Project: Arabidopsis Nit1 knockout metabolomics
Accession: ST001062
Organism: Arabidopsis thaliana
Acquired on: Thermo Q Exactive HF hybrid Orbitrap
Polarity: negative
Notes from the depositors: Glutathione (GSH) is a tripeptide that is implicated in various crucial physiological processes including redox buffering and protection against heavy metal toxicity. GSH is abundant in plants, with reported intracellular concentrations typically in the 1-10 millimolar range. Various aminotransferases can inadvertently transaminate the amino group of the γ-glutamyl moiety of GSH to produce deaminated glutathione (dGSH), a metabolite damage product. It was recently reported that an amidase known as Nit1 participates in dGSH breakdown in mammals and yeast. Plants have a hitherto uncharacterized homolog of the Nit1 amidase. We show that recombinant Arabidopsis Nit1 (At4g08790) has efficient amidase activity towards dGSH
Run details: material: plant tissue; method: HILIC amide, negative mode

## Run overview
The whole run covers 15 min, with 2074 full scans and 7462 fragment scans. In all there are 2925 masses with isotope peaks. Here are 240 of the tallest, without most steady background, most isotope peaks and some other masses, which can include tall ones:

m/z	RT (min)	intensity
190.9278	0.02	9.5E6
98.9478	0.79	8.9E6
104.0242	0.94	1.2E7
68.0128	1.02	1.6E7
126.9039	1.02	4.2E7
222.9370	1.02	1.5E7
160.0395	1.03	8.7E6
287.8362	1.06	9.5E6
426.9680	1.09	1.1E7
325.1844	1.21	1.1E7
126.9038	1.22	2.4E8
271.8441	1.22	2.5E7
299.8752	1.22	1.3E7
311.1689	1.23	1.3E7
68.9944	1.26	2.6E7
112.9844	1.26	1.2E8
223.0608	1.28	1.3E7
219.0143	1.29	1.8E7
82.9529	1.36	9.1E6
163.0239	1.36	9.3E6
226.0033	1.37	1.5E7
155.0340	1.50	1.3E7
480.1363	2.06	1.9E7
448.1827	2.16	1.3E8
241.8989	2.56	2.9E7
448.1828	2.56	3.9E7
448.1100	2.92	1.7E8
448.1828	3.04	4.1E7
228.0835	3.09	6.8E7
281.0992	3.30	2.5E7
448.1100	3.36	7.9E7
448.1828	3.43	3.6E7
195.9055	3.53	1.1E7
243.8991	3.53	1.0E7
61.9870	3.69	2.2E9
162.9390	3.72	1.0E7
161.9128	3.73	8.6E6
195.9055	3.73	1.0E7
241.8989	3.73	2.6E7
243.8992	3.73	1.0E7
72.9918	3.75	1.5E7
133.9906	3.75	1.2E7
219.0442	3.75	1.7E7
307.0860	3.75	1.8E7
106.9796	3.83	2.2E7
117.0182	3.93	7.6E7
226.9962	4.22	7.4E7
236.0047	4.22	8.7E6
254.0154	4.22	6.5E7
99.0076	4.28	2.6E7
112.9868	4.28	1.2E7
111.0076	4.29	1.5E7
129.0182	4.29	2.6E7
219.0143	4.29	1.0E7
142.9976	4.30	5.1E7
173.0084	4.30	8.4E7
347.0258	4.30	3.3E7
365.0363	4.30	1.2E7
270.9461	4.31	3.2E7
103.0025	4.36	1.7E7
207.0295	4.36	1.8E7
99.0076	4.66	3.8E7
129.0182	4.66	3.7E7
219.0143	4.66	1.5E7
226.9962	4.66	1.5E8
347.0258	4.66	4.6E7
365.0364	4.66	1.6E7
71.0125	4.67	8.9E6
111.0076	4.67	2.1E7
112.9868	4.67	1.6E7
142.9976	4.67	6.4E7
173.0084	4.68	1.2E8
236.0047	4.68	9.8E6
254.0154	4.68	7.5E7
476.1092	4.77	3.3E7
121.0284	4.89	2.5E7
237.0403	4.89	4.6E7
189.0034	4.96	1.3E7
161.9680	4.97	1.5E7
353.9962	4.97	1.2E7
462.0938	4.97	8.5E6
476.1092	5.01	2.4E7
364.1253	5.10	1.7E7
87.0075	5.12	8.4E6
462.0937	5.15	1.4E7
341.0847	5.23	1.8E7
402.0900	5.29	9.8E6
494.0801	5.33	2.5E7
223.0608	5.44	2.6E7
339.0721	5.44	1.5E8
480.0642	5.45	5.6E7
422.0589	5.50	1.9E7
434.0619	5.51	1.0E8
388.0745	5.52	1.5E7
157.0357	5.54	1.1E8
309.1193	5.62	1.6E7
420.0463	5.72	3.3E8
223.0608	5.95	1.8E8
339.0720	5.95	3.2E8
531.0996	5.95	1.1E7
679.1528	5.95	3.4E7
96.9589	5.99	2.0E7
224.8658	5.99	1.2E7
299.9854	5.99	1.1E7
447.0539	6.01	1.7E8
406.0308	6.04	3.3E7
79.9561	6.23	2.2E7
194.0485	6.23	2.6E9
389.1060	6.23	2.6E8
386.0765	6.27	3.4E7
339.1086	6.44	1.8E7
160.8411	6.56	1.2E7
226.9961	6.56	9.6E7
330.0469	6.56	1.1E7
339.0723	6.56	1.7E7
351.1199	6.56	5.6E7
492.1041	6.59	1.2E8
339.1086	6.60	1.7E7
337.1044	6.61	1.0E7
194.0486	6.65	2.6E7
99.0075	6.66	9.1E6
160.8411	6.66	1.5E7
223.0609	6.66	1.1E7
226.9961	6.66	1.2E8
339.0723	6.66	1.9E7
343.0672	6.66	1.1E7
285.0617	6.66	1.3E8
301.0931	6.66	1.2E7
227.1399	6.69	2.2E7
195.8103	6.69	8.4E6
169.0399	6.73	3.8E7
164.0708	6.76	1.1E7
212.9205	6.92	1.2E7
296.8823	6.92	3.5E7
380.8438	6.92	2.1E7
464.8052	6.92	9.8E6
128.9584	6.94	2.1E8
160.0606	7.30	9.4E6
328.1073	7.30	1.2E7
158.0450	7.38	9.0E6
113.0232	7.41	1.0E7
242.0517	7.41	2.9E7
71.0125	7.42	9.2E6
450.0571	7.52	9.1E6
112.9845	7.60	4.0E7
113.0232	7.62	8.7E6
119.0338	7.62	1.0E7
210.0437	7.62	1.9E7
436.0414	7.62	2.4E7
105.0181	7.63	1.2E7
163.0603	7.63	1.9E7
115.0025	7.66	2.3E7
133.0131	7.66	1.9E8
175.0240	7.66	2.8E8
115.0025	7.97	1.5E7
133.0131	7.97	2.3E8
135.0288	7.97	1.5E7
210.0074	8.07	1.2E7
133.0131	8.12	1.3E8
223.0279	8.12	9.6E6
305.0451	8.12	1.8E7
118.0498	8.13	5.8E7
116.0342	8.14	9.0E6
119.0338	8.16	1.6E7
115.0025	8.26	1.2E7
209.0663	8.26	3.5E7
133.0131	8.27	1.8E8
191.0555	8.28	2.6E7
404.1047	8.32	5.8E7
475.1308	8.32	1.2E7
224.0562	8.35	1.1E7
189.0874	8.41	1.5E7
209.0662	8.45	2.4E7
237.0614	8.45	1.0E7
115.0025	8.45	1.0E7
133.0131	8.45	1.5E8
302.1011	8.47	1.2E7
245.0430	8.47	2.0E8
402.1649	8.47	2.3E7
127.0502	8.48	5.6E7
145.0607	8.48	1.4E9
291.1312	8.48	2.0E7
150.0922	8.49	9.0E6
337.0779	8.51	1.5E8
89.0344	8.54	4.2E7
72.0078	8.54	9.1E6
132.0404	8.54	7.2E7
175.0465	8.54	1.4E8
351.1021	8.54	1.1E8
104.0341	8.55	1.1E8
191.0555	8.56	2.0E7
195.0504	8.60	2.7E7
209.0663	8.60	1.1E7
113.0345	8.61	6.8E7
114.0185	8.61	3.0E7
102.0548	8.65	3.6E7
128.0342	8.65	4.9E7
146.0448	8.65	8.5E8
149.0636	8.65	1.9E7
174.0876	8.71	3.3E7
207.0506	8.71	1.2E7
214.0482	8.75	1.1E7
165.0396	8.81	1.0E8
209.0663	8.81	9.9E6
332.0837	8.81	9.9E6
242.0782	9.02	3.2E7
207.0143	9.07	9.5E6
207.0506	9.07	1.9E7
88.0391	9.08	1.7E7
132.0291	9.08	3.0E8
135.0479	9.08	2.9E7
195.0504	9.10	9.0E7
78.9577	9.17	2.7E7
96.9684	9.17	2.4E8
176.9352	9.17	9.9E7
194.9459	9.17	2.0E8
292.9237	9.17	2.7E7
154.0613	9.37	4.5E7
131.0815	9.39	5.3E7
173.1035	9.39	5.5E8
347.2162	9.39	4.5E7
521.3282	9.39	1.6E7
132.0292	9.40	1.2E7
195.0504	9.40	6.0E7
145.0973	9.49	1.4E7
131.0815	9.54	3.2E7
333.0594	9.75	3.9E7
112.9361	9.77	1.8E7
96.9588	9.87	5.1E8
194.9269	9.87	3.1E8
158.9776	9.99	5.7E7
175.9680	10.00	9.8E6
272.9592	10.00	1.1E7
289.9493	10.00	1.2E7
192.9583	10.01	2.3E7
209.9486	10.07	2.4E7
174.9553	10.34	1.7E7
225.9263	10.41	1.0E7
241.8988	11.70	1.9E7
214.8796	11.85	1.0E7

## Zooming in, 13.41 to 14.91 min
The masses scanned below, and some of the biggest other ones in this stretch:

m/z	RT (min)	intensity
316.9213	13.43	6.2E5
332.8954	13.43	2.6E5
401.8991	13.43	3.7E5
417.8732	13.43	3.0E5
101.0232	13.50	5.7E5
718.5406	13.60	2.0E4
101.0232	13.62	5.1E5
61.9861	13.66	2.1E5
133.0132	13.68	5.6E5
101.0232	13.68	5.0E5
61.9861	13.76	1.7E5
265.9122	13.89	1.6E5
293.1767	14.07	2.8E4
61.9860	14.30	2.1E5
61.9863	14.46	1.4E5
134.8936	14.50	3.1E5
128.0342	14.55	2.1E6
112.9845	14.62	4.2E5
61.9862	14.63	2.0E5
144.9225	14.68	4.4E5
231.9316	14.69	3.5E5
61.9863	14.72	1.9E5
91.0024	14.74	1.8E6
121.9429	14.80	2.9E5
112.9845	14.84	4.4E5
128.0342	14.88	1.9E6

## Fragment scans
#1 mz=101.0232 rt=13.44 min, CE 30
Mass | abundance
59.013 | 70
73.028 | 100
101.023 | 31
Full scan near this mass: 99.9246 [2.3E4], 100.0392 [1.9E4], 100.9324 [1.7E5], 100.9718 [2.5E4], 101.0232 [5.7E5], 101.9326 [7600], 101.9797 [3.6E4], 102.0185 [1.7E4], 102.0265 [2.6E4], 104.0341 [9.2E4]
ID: Composition C4H5O3-; not identified further.
Fragment ions: 59.013 C2H3O2-; 73.028 C3H5O2-; 101.023 precursor

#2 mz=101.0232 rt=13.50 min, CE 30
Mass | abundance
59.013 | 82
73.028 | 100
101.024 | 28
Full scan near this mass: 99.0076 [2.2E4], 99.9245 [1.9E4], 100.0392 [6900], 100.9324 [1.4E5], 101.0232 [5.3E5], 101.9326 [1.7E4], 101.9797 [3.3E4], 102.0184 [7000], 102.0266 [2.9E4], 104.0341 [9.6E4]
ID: Composition C4H5O3-; not identified further.
Fragment ions: 59.013 C2H3O2-; 73.028 C3H5O2-; 101.024 precursor

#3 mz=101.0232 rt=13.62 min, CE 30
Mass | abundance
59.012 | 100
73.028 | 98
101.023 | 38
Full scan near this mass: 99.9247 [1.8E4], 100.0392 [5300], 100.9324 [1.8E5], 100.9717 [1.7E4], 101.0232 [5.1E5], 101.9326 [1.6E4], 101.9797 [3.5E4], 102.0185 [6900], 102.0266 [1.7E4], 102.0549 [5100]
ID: Composition C4H5O3-; not identified further.
Fragment ions: 59.012 C2H3O2-; 73.028 C3H5O2-; 101.023 precursor

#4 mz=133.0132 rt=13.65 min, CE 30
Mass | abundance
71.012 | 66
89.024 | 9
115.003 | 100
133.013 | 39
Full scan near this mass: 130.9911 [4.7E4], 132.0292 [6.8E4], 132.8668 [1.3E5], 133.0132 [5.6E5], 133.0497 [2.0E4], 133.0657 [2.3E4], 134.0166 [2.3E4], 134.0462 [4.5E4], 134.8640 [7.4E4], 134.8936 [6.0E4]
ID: Composition C4H5O5-; not identified further.
Fragment ions: 71.012 C3H3O2-; 89.024 C3H5O3-; 115.003 C4H3O4-; 133.013 precursor

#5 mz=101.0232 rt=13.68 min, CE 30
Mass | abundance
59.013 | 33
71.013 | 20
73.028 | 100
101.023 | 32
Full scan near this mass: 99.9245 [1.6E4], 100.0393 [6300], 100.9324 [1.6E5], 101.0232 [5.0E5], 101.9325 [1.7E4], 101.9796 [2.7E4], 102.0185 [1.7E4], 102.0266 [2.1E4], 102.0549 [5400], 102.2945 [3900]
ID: Composition C4H5O3-; not identified further.
Fragment ions: 59.013 C2H3O2-; 71.013 C3H3O2-; 73.028 C3H5O2-; 101.023 precursor

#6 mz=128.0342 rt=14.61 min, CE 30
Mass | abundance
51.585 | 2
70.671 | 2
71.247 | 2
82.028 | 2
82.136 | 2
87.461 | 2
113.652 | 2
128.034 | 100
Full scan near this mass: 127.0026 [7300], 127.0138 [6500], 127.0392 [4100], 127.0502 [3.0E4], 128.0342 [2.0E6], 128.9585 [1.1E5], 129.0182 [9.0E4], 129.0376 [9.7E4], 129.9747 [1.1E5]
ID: Best ion formula, uncertain: C5H6NO3-. A better scan would help confirm this.

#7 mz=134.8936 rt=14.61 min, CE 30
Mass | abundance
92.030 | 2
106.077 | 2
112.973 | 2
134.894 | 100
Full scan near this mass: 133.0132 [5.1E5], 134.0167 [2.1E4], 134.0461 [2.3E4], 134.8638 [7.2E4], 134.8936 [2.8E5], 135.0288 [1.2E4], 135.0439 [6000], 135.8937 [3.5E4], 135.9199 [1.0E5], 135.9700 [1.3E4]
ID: Likely inorganic or metal-containing ion. A better scan would help confirm this.

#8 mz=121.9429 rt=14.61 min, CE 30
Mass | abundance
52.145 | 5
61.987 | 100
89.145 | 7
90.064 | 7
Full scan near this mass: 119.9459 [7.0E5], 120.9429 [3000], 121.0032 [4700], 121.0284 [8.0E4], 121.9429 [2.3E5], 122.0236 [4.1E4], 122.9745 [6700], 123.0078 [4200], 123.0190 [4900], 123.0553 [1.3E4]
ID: Likely inorganic or metal-containing ion. A better scan would help confirm this.

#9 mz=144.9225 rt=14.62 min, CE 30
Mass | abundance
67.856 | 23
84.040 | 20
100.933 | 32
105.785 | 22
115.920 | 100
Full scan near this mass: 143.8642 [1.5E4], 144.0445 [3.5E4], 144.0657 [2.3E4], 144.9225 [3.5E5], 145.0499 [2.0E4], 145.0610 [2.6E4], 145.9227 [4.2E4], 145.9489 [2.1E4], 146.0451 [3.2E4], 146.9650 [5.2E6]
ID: Likely inorganic or metal-containing ion. A better scan would help confirm this.

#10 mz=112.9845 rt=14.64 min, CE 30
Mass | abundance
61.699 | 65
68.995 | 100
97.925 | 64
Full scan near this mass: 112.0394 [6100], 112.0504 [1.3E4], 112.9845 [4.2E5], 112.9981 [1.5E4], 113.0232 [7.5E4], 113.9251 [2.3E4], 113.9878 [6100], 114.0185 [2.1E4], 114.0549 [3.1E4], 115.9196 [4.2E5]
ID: Composition C2F3O2-; not identified further. A better scan would help confirm this. Much of the strong signal is not assigned to this ion.

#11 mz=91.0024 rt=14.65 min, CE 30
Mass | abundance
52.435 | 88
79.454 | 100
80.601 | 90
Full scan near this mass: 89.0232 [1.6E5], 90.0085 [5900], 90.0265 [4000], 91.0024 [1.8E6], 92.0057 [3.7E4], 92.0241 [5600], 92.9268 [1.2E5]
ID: Likely inorganic or metal-containing ion. A better scan would help confirm this.

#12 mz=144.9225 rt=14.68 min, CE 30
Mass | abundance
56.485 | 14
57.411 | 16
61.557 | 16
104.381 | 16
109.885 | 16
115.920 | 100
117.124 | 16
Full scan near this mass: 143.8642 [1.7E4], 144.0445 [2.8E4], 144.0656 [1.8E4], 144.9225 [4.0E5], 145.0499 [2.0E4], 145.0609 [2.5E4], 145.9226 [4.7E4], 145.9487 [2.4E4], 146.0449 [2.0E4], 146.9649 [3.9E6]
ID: Likely inorganic or metal-containing ion. A better scan would help confirm this.

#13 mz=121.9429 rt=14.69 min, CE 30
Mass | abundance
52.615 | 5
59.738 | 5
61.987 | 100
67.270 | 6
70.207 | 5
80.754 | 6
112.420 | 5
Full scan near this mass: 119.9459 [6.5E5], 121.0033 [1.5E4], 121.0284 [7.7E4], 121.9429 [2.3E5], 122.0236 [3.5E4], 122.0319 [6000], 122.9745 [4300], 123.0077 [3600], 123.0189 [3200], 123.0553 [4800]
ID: Likely inorganic or metal-containing ion. A better scan would help confirm this.

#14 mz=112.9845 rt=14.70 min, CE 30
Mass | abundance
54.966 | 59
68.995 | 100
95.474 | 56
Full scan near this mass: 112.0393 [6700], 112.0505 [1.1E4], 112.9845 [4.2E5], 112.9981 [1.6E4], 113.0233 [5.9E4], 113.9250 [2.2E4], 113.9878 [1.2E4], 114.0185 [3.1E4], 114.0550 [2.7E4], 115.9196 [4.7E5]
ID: Composition C2F3O2-; not identified further. A better scan would help confirm this. Much of the strong signal is not assigned to this ion.

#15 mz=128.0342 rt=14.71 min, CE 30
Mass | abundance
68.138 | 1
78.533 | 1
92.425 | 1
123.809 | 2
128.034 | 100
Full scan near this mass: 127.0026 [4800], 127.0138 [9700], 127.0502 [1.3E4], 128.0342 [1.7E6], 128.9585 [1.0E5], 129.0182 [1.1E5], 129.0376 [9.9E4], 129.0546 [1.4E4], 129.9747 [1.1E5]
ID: Best ion formula, uncertain: C5H6NO3-. A better scan would help confirm this.

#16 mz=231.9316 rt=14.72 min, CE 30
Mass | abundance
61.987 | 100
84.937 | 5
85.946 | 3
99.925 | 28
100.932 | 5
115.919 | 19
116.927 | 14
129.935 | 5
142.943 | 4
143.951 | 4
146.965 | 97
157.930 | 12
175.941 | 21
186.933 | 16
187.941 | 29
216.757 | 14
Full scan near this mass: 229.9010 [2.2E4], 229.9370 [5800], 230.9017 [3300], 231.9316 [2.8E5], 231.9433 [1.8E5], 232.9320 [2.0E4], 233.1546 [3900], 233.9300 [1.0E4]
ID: Likely inorganic or metal-containing ion.

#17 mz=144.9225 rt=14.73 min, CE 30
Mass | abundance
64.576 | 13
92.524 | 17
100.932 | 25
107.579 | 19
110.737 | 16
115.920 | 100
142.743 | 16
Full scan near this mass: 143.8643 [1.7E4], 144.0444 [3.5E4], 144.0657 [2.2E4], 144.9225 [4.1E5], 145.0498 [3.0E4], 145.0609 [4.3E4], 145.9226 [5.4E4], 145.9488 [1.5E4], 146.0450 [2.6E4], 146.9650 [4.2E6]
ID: Likely inorganic or metal-containing ion.

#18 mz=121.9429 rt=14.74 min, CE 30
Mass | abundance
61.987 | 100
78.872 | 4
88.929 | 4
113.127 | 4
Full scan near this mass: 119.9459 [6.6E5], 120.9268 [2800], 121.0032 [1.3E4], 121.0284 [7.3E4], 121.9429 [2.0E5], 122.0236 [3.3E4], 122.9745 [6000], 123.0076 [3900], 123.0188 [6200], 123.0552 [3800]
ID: Likely inorganic or metal-containing ion.

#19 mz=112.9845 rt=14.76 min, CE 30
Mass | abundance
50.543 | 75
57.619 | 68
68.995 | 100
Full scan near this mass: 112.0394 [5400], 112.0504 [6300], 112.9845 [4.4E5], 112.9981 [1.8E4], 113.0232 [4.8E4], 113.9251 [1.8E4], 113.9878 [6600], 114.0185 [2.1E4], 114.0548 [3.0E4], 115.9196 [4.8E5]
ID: Composition C2F3O2-; not identified further. A better scan would help confirm this. Much of the strong signal is not assigned to this ion.

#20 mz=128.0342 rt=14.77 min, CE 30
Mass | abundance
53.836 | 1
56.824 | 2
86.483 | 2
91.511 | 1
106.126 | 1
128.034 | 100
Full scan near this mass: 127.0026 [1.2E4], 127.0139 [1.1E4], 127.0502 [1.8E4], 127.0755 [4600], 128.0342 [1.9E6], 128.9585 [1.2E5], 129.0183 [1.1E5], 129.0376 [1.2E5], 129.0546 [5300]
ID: Best ion formula, uncertain: C5H6NO3-. A better scan would help confirm this.

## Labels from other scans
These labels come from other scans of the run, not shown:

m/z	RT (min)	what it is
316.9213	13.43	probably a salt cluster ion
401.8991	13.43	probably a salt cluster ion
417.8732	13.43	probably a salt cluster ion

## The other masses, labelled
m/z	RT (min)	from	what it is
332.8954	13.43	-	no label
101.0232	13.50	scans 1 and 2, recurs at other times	C4H5O3- (perhaps background, or a peak's tail)
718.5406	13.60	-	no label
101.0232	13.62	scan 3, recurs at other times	C4H5O3- (perhaps background, or a peak's tail)
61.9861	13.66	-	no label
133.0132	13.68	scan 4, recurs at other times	C4H5O5- (perhaps background, or a peak's tail)
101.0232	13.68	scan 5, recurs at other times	C4H5O3- (perhaps background, or a peak's tail)
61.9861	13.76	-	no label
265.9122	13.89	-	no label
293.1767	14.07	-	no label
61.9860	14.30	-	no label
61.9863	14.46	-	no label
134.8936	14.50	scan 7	probably an inorganic or metal-containing ion
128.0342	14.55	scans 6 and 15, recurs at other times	tentatively C5H6NO3- (perhaps background, or a peak's tail)
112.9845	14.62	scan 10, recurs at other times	probably C2F3O2- (the spectrum may be mixed) (perhaps background, or a peak's tail)
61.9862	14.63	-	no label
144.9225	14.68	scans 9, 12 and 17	probably an inorganic or metal-containing ion
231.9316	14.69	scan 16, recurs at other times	probably an inorganic or metal-containing ion (perhaps background, or a peak's tail)
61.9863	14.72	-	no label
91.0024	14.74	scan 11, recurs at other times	probably an inorganic or metal-containing ion (perhaps background, or a peak's tail)
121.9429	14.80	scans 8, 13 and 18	probably an inorganic or metal-containing ion
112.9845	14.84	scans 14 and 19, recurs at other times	probably C2F3O2- (the spectrum may be mixed) (perhaps background, or a peak's tail)
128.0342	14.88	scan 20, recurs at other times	tentatively C5H6NO3- (perhaps background, or a peak's tail)